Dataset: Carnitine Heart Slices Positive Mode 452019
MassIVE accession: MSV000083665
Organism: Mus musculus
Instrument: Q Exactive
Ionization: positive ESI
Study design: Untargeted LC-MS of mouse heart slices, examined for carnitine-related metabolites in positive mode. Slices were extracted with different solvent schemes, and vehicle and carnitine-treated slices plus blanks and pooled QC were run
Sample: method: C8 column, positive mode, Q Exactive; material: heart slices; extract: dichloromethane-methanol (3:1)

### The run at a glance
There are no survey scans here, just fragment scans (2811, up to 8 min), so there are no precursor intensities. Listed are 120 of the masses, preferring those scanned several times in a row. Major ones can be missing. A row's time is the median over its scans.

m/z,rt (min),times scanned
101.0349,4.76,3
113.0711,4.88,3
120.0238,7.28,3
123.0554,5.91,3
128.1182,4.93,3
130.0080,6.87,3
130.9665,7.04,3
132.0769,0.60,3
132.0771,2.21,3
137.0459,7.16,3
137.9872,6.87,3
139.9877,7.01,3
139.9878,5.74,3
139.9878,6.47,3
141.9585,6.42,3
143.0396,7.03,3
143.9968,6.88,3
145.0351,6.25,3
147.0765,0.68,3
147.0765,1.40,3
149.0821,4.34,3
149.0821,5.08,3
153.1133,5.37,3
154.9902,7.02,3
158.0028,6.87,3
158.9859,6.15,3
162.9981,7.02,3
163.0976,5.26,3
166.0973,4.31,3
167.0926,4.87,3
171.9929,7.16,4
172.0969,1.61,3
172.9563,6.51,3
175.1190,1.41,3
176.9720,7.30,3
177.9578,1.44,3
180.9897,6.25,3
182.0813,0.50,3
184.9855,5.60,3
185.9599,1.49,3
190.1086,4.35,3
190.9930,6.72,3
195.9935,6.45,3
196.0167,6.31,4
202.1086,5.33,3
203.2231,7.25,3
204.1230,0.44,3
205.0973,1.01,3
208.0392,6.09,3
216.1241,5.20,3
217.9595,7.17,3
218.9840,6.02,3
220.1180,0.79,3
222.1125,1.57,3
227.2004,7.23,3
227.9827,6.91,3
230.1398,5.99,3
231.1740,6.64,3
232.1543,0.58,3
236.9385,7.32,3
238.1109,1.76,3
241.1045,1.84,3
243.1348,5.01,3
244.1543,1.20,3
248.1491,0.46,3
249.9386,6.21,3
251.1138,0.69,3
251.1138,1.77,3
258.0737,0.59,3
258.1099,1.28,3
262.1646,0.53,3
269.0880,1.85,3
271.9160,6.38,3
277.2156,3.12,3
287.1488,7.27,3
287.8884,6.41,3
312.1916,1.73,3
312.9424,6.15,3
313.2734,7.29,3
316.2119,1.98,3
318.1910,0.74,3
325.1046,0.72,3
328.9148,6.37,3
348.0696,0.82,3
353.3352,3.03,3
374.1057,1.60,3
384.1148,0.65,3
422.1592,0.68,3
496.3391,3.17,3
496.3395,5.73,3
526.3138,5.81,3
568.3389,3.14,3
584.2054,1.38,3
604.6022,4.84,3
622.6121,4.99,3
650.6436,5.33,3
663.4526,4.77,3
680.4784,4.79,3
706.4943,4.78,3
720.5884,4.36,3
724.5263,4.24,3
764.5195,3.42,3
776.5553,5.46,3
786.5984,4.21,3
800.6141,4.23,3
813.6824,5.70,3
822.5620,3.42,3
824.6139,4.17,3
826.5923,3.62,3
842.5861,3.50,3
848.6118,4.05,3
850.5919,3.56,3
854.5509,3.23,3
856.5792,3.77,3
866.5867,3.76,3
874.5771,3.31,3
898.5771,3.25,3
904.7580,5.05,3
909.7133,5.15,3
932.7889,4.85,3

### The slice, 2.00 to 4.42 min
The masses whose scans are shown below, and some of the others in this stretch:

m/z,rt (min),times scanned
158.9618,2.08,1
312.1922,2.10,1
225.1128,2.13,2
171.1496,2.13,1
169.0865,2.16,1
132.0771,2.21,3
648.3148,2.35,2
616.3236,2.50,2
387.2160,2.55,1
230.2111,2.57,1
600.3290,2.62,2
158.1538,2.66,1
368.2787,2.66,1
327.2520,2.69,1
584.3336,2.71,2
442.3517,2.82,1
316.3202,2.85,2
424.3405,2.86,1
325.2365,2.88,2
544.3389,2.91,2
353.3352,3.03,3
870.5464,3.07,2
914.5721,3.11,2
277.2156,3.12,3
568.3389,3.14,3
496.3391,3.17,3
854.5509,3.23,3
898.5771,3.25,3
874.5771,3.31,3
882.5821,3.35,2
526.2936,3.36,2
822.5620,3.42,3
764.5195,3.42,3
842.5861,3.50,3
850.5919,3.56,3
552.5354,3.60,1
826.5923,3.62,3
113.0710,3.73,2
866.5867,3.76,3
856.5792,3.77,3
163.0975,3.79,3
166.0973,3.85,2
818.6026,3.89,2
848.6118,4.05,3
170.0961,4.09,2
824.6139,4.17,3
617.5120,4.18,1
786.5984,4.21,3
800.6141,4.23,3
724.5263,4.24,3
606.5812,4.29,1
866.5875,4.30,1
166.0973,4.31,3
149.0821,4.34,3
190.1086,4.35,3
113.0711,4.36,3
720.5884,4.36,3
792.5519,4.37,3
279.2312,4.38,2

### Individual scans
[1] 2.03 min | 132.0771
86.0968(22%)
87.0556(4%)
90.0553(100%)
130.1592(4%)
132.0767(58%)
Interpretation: [M+H]+ of C4H9N3O2, probably Creatine, CN(CC(=O)O)C(=N)N. Estimated probability 0.88. Likely class: Carboxylic acids and derivatives.
Annotated peaks: 132.0767: C4H10N3O2+ precursor | 90.0553: C3H8NO2+ | 87.0556: C3H7N2O+
Ranked candidates for C4H9N3O2 [M+H]+: Creatine, CN(CC(=O)O)C(=N)N, p=0.88 | not listed, p=0.12

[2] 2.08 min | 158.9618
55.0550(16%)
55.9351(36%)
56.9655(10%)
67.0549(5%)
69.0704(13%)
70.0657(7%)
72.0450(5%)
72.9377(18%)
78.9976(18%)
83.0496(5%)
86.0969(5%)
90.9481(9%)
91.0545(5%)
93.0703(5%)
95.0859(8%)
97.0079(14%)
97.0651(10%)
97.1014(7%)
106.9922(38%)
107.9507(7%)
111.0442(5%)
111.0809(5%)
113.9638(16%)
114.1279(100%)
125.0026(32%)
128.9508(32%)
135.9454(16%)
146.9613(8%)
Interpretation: Likely salt cluster ion. Estimated probability 0.80.

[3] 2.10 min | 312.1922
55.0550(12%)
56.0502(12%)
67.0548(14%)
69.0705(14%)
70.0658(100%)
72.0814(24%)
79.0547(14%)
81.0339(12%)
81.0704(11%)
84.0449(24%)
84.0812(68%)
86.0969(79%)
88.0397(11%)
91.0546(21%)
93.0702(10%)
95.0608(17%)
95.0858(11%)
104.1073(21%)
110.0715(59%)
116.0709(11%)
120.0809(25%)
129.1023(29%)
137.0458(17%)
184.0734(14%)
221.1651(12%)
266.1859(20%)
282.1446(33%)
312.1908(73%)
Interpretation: Ion C15H26N3O4+, likely [M+H]+ of C15H25N3O4; structure open. A better scan would help confirm this. Estimated probability 0.70.
Annotated peaks: 312.1908: C15H26N3O4+ precursor | 282.1446: C13H20N3O4+ | 266.1859: C14H24N3O2+ | 221.1651: C13H21N2O+ | 129.1023: C6H13N2O+ | 120.0809: C8H10N+ | 116.0709: C5H10NO2+ | 110.0715: C5H8N3+ | 104.1073: C5H14NO+ | 95.0858: C7H11+ | 95.0608: C5H7N2+ | 93.0702: C7H9+ | 91.0546: C7H7+ | 88.0397: C3H6NO2+ | 86.0969: C5H12N+ | 84.0812: C5H10N+ | 84.0449: C4H6NO+ | 81.0704: C6H9+ | 81.0339: C5H5O+ | 79.0547: C6H7+ | 72.0814: C4H10N+ | 70.0658: C4H8N+ | 69.0705: C5H9+ | 67.0548: C5H7+ | 56.0502: C3H6N+ | 55.0550: C4H7+

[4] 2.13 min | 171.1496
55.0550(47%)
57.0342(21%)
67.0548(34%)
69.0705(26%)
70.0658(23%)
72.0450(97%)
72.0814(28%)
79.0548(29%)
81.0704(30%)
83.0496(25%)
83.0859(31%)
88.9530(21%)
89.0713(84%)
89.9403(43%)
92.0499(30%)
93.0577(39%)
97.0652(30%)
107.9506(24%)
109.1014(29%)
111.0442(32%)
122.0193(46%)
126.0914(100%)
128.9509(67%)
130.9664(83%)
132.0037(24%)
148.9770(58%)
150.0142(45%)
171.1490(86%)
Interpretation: Losses from the precursor: C2H7N to 126.0914. By mass alone: 126.0914 C7H12NO+, 109.1014 C8H13+, 97.0652 C6H9O+, 89.0713 C3H9N2O+, 83.0859 C6H11+, 83.0496 C5H7O+, 81.0704 C6H9+, 72.0814 C4H10N+, 72.0450 C3H6NO+, 70.0658 C4H8N+, 69.0705 C5H9+, 67.0548 C5H7+, 57.0342 C3H5O+, 55.0550 C4H7+. Commonly read as 70.0658 (proline immonium), though other structures fit.

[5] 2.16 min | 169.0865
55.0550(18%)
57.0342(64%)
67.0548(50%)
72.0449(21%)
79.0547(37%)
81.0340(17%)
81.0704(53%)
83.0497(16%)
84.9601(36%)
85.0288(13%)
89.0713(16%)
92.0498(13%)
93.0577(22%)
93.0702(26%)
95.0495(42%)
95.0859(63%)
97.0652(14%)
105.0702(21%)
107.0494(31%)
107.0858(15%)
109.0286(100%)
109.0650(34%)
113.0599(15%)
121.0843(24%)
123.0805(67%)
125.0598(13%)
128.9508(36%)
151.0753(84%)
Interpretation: Composition C9H13O3+; not identified further. Estimated probability 0.92.
Annotated peaks: 151.0753: C9H11O2+ | 125.0598: C7H9O2+ | 123.0805: C8H11O+ | 113.0599: C6H9O2+ | 109.0650: C7H9O+ | 109.0286: C6H5O2+ | 107.0858: C8H11+ | 107.0494: C7H7O+ | 105.0702: C8H9+ | 97.0652: C6H9O+ | 95.0859: C7H11+ | 95.0495: C6H7O+ | 93.0702: C7H9+ | 85.0288: C4H5O2+ | 83.0497: C5H7O+ | 81.0704: C6H9+ | 81.0340: C5H5O+ | 79.0547: C6H7+ | 67.0548: C5H7+ | 57.0342: C3H5O+ | 55.0550: C4H7+

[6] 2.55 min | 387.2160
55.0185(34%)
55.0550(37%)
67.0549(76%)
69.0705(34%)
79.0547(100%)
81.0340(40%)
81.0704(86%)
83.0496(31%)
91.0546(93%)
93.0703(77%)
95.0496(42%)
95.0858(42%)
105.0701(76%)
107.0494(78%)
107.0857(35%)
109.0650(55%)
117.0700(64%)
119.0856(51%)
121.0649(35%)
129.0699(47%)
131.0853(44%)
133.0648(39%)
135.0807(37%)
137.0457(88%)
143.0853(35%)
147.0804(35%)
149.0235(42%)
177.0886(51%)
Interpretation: Composition C23H31O5+; not identified further. Estimated probability 0.92.
Annotated peaks: 149.0235: C8H5O3+ | 147.0804: C10H11O+ | 143.0853: C11H11+ | 137.0457: C4H9O5+ | 135.0807: C9H11O+ | 133.0648: C9H9O+ | 131.0853: C10H11+ | 129.0699: C10H9+ | 121.0649: C8H9O+ | 119.0856: C9H11+ | 117.0700: C9H9+ | 109.0650: C7H9O+ | 107.0857: C8H11+ | 107.0494: C7H7O+ | 105.0701: C8H9+ | 95.0858: C7H11+ | 95.0496: C6H7O+ | 93.0703: C7H9+ | 91.0546: C7H7+ | 83.0496: C5H7O+ | 81.0704: C6H9+ | 81.0340: C5H5O+ | 79.0547: C6H7+ | 69.0705: C5H9+ | 67.0549: C5H7+ | 55.0550: C4H7+ | 55.0185: C3H3O+

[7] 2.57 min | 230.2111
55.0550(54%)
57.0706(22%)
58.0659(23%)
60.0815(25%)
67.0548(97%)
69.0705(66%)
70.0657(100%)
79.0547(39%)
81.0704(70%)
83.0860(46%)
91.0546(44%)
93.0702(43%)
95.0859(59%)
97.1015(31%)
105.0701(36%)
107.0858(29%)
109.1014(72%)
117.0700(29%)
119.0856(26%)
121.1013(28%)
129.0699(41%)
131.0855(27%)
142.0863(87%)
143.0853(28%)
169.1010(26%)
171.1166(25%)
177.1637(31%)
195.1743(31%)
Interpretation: Composition C13H28NO2+; not identified further. Estimated probability 0.99.
Annotated peaks: 195.1743: C13H23O+ | 177.1637: C13H21+ | 121.1013: C9H13+ | 119.0856: C9H11+ | 109.1014: C8H13+ | 107.0858: C8H11+ | 105.0701: C8H9+ | 97.1015: C7H13+ | 95.0859: C7H11+ | 93.0702: C7H9+ | 91.0546: C7H7+ | 83.0860: C6H11+ | 81.0704: C6H9+ | 79.0547: C6H7+ | 69.0705: C5H9+ | 67.0548: C5H7+ | 57.0706: C4H9+ | 55.0550: C4H7+

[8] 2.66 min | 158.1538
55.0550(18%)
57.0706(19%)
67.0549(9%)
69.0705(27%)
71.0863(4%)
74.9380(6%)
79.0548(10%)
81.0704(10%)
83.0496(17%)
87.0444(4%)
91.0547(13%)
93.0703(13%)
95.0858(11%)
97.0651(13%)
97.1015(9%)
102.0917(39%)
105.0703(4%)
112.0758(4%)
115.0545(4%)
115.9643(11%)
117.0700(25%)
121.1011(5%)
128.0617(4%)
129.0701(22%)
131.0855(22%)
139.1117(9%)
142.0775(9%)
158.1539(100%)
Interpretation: Composition C9H20NO+; not identified further. Estimated probability 0.93.
Annotated peaks: 158.1539: C9H20NO+ precursor | 102.0917: C5H12NO+ | 97.1015: C7H13+ | 95.0858: C7H11+ | 83.0496: C5H7O+ | 81.0704: C6H9+ | 79.0548: C6H7+ | 71.0863: C5H11+ | 69.0705: C5H9+ | 67.0549: C5H7+ | 57.0706: C4H9+ | 55.0550: C4H7+

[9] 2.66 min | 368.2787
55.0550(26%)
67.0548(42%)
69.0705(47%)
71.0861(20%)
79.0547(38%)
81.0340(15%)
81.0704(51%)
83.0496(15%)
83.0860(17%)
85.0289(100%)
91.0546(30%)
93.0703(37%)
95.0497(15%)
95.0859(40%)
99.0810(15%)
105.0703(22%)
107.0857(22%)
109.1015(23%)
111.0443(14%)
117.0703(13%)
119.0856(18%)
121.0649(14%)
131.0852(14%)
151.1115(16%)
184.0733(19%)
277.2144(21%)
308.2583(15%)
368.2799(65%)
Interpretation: Composition C21H38NO4+; not identified further. Estimated probability 0.99.
Annotated peaks: 368.2799: C21H38NO4+ precursor | 308.2583: C19H34NO2+ | 151.1115: C10H15O+ | 131.0852: C10H11+ | 121.0649: C8H9O+ | 119.0856: C9H11+ | 117.0703: C9H9+ | 111.0443: C6H7O2+ | 109.1015: C8H13+ | 107.0857: C8H11+ | 105.0703: C8H9+ | 99.0810: C6H11O+ | 95.0859: C7H11+ | 95.0497: C6H7O+ | 93.0703: C7H9+ | 91.0546: C7H7+ | 85.0289: C4H5O2+ | 83.0860: C6H11+ | 83.0496: C5H7O+ | 81.0704: C6H9+ | 81.0340: C5H5O+ | 79.0547: C6H7+ | 71.0861: C5H11+ | 69.0705: C5H9+ | 67.0548: C5H7+ | 55.0550: C4H7+

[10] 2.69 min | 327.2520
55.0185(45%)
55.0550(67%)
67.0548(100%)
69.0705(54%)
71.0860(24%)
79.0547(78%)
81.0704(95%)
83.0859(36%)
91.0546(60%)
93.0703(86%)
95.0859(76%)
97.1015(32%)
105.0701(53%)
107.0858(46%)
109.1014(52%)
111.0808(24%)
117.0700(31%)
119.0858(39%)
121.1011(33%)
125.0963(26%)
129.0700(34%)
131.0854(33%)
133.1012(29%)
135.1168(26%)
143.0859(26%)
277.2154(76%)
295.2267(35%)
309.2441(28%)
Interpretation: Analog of Sterebin A (CC(=O)C=CC1C(C)(O)C(O)C(O)C2C(C)(C)CCCC21C); mass difference +16.0313, +CH4. 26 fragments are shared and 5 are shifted. Ion C19H35O4+, neutral C19H34O4. Treat the relationship as a lead only.
Annotated peaks: 143.0859: C11H11+ | 135.1168: C10H15+ | 133.1012: C10H13+ | 131.0854: C10H11+ | 129.0700: C10H9+ | 125.0963: C8H13O+ | 121.1011: C9H13+ | 119.0858: C9H11+ | 117.0700: C9H9+ | 111.0808: C7H11O+ | 109.1014: C8H13+ | 107.0858: C8H11+ | 105.0701: C8H9+ | 97.1015: C7H13+ | 95.0859: C7H11+ | 93.0703: C7H9+ | 91.0546: C7H7+ | 83.0859: C6H11+ | 81.0704: C6H9+ | 79.0547: C6H7+ | 71.0860: C5H11+ | 69.0705: C5H9+ | 67.0548: C5H7+ | 55.0550: C4H7+ | 55.0185: C3H3O+

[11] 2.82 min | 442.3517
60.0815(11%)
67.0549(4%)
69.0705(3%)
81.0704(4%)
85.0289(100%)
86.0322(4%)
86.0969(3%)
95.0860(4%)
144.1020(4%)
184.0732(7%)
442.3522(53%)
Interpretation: Fragments are those of a acylcarnitine. Mass fits CAR 18:1;O, C25H47NO5, as [M+H]+.
Annotated peaks: 442.3522: C25H48NO5+ precursor | 85.0289: C4H5O2+ | 81.0704: C6H9+ | 60.0815: C3H10N+

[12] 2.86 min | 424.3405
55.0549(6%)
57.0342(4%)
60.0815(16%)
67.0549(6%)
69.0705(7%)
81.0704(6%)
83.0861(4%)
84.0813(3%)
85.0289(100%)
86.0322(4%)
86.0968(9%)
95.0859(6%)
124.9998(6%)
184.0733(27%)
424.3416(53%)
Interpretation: Elutes with scan 11, and the two masses fit one molecule, C25H47NO5, as [M+H]+ there and [M+H-H2O]+ here. So this ion is probably C25H46NO4+.
Annotated peaks: 424.3416: C25H46NO4+ precursor | 95.0859: C7H11+ | 86.0968: C5H12N+ | 85.0289: C4H5O2+ | 81.0704: C6H9+ | 69.0705: C5H9+ | 67.0549: C5H7+ | 60.0815: C3H10N+ | 55.0549: C4H7+

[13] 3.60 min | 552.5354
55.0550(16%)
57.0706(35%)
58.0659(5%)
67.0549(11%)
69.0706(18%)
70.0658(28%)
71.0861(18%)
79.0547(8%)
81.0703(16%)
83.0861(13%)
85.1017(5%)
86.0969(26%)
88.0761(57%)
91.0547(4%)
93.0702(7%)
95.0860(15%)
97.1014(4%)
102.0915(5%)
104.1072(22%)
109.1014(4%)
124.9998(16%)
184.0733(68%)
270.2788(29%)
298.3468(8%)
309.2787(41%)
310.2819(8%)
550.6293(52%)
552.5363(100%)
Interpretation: By mass alone: 109.1014 C8H13+, 104.1072 C5H14NO+, 102.0915 C5H12NO+, 97.1014 C7H13+, 95.0860 C7H11+, 93.0702 C7H9+, 91.0547 C7H7+, 88.0761 C4H10NO+, 86.0969 C5H12N+, 85.1017 C6H13+, 83.0861 C6H11+, 81.0703 C6H9+, 79.0547 C6H7+, 71.0861 C5H11+, 70.0658 C4H8N+, 69.0706 C5H9+, 67.0549 C5H7+, 58.0659 C3H8N+, 57.0706 C4H9+, 55.0550 C4H7+. Commonly read as 104.1072 (choline), 70.0658 (proline immonium), though other structures fit.

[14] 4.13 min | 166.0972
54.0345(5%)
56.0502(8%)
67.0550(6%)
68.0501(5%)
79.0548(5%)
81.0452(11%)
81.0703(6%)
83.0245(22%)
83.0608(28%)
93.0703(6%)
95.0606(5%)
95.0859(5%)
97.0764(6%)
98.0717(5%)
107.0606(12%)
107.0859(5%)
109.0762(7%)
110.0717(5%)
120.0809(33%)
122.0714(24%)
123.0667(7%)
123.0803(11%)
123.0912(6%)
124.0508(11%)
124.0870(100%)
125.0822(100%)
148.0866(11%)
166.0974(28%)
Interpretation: Ion C8H12N3O+, likely [M+H]+ of C8H11N3O; structure open. Estimated probability 0.82.
Annotated peaks: 166.0974: C8H12N3O+ precursor | 148.0866: C8H10N3+ | 124.0870: C6H10N3+ | 124.0508: C5H6N3O+ | 123.0912: C7H11N2+ | 122.0714: C6H8N3+ | 110.0717: C5H8N3+ | 109.0762: C6H9N2+ | 107.0606: C6H7N2+ | 98.0717: C4H8N3+ | 97.0764: C5H9N2+ | 95.0859: C7H11+ | 95.0606: C5H7N2+ | 93.0703: C7H9+ | 83.0608: C4H7N2+ | 83.0245: C3H3N2O+ | 81.0703: C6H9+ | 81.0452: C4H5N2+ | 79.0548: C6H7+ | 68.0501: C4H6N+ | 67.0550: C5H7+ | 56.0502: C3H6N+ | 54.0345: C3H4N+
Ranked candidates for C8H11N3O [M+H]+: N-(2-methylpyrazol-3-yl)but-2-enamide, CC=CC(=O)Nc1ccnn1C, p=0.10 | not listed, p=0.90

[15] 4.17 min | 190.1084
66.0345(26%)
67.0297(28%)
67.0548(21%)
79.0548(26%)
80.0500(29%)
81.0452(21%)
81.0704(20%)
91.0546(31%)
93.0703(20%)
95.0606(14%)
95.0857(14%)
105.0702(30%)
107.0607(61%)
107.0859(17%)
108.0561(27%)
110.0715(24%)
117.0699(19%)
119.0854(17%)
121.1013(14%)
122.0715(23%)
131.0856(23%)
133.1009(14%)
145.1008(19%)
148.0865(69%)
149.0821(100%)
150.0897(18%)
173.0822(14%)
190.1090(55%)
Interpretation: Tentative composition C9H12N5+. Estimated probability 0.80.
Annotated peaks: 190.1090: C9H12N5+ precursor | 173.0822: C9H9N4+ | 149.0821: C7H9N4+ | 148.0865: C8H10N3+ | 122.0715: C6H8N3+ | 110.0715: C5H8N3+ | 108.0561: C5H6N3+ | 107.0607: C6H7N2+ | 95.0606: C5H7N2+ | 81.0704: C6H9+ | 81.0452: C4H5N2+ | 80.0500: C5H6N+ | 79.0548: C6H7+ | 67.0548: C5H7+ | 67.0297: C3H3N2+ | 66.0345: C4H4N+

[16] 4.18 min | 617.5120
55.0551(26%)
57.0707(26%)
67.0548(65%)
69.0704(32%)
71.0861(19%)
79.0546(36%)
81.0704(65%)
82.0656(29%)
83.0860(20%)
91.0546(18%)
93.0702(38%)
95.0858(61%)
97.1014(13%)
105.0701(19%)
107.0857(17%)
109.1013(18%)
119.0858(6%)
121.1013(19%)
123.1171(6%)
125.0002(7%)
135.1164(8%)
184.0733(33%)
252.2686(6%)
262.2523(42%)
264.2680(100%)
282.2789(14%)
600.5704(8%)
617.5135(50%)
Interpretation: By mass alone: 123.1171 C9H15+, 121.1013 C9H13+, 119.0858 C9H11+, 109.1013 C8H13+, 107.0857 C8H11+, 105.0701 C8H9+, 97.1014 C7H13+, 95.0858 C7H11+, 93.0702 C7H9+, 91.0546 C7H7+, 83.0860 C6H11+, 82.0656 C5H8N+, 81.0704 C6H9+, 79.0546 C6H7+, 71.0861 C5H11+, 69.0704 C5H9+, 67.0548 C5H7+, 57.0707 C4H9+. Commonly read as 91.0546 (benzyl or tropylium), though other structures fit.

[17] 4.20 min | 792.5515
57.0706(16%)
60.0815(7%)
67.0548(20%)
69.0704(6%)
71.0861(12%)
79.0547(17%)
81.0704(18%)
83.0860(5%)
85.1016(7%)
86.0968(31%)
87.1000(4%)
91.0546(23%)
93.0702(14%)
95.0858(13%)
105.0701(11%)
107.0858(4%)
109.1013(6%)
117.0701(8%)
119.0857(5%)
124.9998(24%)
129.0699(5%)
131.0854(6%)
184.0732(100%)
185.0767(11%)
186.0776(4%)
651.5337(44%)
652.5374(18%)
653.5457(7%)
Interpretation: Tentative composition C45H79NO8P+. Estimated probability 0.85. Likely class: Glycerophospholipids.
Annotated peaks: 131.0854: C10H11+ | 129.0699: C10H9+ | 124.9998: C2H6O4P+ | 119.0857: C9H11+ | 117.0701: C9H9+ | 109.1013: C8H13+ | 105.0701: C8H9+ | 95.0858: C7H11+ | 93.0702: C7H9+ | 91.0546: C7H7+ | 86.0968: C5H12N+ | 85.1016: C6H13+ | 83.0860: C6H11+ | 81.0704: C6H9+ | 79.0547: C6H7+ | 71.0861: C5H11+ | 69.0704: C5H9+ | 67.0548: C5H7+ | 60.0815: C3H10N+ | 57.0706: C4H9+

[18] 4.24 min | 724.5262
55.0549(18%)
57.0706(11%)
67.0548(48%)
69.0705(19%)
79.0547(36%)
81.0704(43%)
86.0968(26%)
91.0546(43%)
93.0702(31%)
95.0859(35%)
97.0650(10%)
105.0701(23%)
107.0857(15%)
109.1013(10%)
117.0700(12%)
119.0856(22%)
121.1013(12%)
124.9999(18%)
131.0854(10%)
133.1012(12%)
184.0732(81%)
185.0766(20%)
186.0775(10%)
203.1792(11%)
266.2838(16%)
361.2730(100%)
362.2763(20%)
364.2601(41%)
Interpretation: Composition C41H75NO7P+; not identified further. Estimated probability 0.99. Likely class: Glycerophospholipids.
Annotated peaks: 203.1792: C15H23+ | 133.1012: C10H13+ | 131.0854: C10H11+ | 124.9999: C2H6O4P+ | 121.1013: C9H13+ | 119.0856: C9H11+ | 117.0700: C9H9+ | 109.1013: C8H13+ | 107.0857: C8H11+ | 105.0701: C8H9+ | 97.0650: C6H9O+ | 95.0859: C7H11+ | 93.0702: C7H9+ | 91.0546: C7H7+ | 86.0968: C5H12N+ | 81.0704: C6H9+ | 79.0547: C6H7+ | 69.0705: C5H9+ | 67.0548: C5H7+ | 57.0706: C4H9+ | 55.0549: C4H7+

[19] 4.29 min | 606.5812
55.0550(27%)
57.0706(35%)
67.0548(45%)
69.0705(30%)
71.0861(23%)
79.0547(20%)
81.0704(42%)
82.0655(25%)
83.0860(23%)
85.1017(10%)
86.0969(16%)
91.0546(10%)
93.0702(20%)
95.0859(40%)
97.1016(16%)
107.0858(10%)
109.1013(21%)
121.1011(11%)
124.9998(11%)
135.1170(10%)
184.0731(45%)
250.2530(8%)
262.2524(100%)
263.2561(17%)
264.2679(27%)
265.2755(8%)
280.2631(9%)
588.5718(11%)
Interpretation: Losses from the precursor: H2O to 588.5718. By mass alone: 135.1170 C10H15+, 121.1011 C9H13+, 109.1013 C8H13+, 107.0858 C8H11+, 97.1016 C7H13+, 95.0859 C7H11+, 93.0702 C7H9+, 91.0546 C7H7+, 86.0969 C5H12N+, 85.1017 C6H13+, 83.0860 C6H11+, 82.0655 C5H8N+, 81.0704 C6H9+, 79.0547 C6H7+, 71.0861 C5H11+, 69.0705 C5H9+, 67.0548 C5H7+, 57.0706 C4H9+, 55.0550 C4H7+.

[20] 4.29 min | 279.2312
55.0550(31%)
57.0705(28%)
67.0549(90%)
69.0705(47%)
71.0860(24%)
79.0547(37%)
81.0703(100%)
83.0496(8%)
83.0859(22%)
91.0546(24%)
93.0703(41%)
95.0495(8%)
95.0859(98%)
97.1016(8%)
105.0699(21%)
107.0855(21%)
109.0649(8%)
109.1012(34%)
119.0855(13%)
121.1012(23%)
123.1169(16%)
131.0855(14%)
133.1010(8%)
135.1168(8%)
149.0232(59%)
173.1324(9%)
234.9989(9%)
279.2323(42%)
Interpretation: Tentatively the lipid FA 18:2;O (C18H32O3, [M+H-H2O]+). Estimated probability 0.54.
Annotated peaks: 279.2323: C18H31O2+ precursor | 135.1168: C10H15+ | 133.1010: C10H13+ | 131.0855: C10H11+ | 123.1169: C9H15+ | 121.1012: C9H13+ | 119.0855: C9H11+ | 109.1012: C8H13+ | 109.0649: C7H9O+ | 107.0855: C8H11+ | 105.0699: C8H9+ | 97.1016: C7H13+ | 95.0859: C7H11+ | 95.0495: C6H7O+ | 93.0703: C7H9+ | 91.0546: C7H7+ | 83.0859: C6H11+ | 83.0496: C5H7O+ | 81.0703: C6H9+ | 79.0547: C6H7+ | 71.0860: C5H11+ | 69.0705: C5H9+ | 67.0549: C5H7+ | 57.0705: C4H9+ | 55.0550: C4H7+

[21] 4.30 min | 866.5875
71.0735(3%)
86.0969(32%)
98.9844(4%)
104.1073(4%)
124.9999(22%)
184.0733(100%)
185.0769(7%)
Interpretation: Tentatively the lipid PC 40:6;O2 (C48H84NO10P, [M+H]+). Estimated probability 0.70.
Annotated peaks: 124.9999: C2H6O4P+ | 86.0969: C5H12N+

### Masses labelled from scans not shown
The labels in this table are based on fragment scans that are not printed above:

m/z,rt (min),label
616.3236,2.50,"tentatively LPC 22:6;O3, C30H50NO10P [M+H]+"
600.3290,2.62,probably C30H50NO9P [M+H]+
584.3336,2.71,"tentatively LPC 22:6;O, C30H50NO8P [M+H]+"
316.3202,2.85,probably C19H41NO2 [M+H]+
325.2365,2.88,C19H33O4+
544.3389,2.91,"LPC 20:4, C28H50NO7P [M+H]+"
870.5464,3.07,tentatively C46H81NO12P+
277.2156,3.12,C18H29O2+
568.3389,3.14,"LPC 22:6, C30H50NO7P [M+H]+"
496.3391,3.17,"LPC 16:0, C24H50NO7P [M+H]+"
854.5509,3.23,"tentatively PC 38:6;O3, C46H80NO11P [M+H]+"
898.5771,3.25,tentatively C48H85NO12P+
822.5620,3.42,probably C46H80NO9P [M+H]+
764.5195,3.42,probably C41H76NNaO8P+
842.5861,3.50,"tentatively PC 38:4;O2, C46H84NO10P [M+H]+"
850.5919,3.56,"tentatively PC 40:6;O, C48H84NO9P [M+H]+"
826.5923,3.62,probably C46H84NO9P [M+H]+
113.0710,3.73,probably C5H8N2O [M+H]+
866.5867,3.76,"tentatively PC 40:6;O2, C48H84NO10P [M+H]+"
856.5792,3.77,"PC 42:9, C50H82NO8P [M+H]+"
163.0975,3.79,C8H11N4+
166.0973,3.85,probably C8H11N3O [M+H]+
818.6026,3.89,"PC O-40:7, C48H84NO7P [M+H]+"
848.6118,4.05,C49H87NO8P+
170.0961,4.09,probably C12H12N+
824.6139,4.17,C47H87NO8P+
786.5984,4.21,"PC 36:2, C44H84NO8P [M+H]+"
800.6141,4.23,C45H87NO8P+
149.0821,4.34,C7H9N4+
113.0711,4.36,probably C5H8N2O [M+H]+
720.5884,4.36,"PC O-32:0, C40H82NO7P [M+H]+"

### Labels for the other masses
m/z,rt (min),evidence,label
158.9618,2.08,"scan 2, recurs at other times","probably a salt cluster ion (perhaps background, or a peak's tail)"
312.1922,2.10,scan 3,probably C15H25N3O4 [M+H]+
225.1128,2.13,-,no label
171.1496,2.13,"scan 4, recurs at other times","no label (perhaps background, or a peak's tail)"
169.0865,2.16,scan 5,C9H13O3+
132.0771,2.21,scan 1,"likely Creatine, C4H9N3O2 [M+H]+"
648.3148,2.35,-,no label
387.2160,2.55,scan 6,C23H31O5+
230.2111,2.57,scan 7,C13H28NO2+
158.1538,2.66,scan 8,C9H20NO+
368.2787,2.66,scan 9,C21H38NO4+
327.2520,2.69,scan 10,C19H35O4+
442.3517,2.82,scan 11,"CAR 18:1;O, C25H47NO5 [M+H]+"
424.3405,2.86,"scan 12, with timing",probably [M+H-H2O]+ of the molecule that gives 442.3517 (CAR 18:1;O)
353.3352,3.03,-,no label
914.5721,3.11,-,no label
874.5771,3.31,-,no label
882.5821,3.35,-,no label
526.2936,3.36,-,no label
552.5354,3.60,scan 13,no label
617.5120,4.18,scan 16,no label
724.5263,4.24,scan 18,C41H75NO7P+
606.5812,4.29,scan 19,no label
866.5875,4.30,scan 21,"tentatively PC 40:6;O2, C48H84NO10P [M+H]+"
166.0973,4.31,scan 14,probably C8H11N3O [M+H]+
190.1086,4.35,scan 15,tentatively C9H12N5+
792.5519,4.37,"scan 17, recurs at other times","tentatively C45H79NO8P+ (perhaps background, or a peak's tail)"
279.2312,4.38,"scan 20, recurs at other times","tentatively FA 18:2;O, C18H32O3 [M+H-H2O]+ (perhaps background, or a peak's tail)"

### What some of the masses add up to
- At 2.82 min, 2 masses probably come from one molecule, CAR 18:1;O (C25H47NO5): 442.3517 [M+H]+ and 424.3405 [M+H-H2O]+.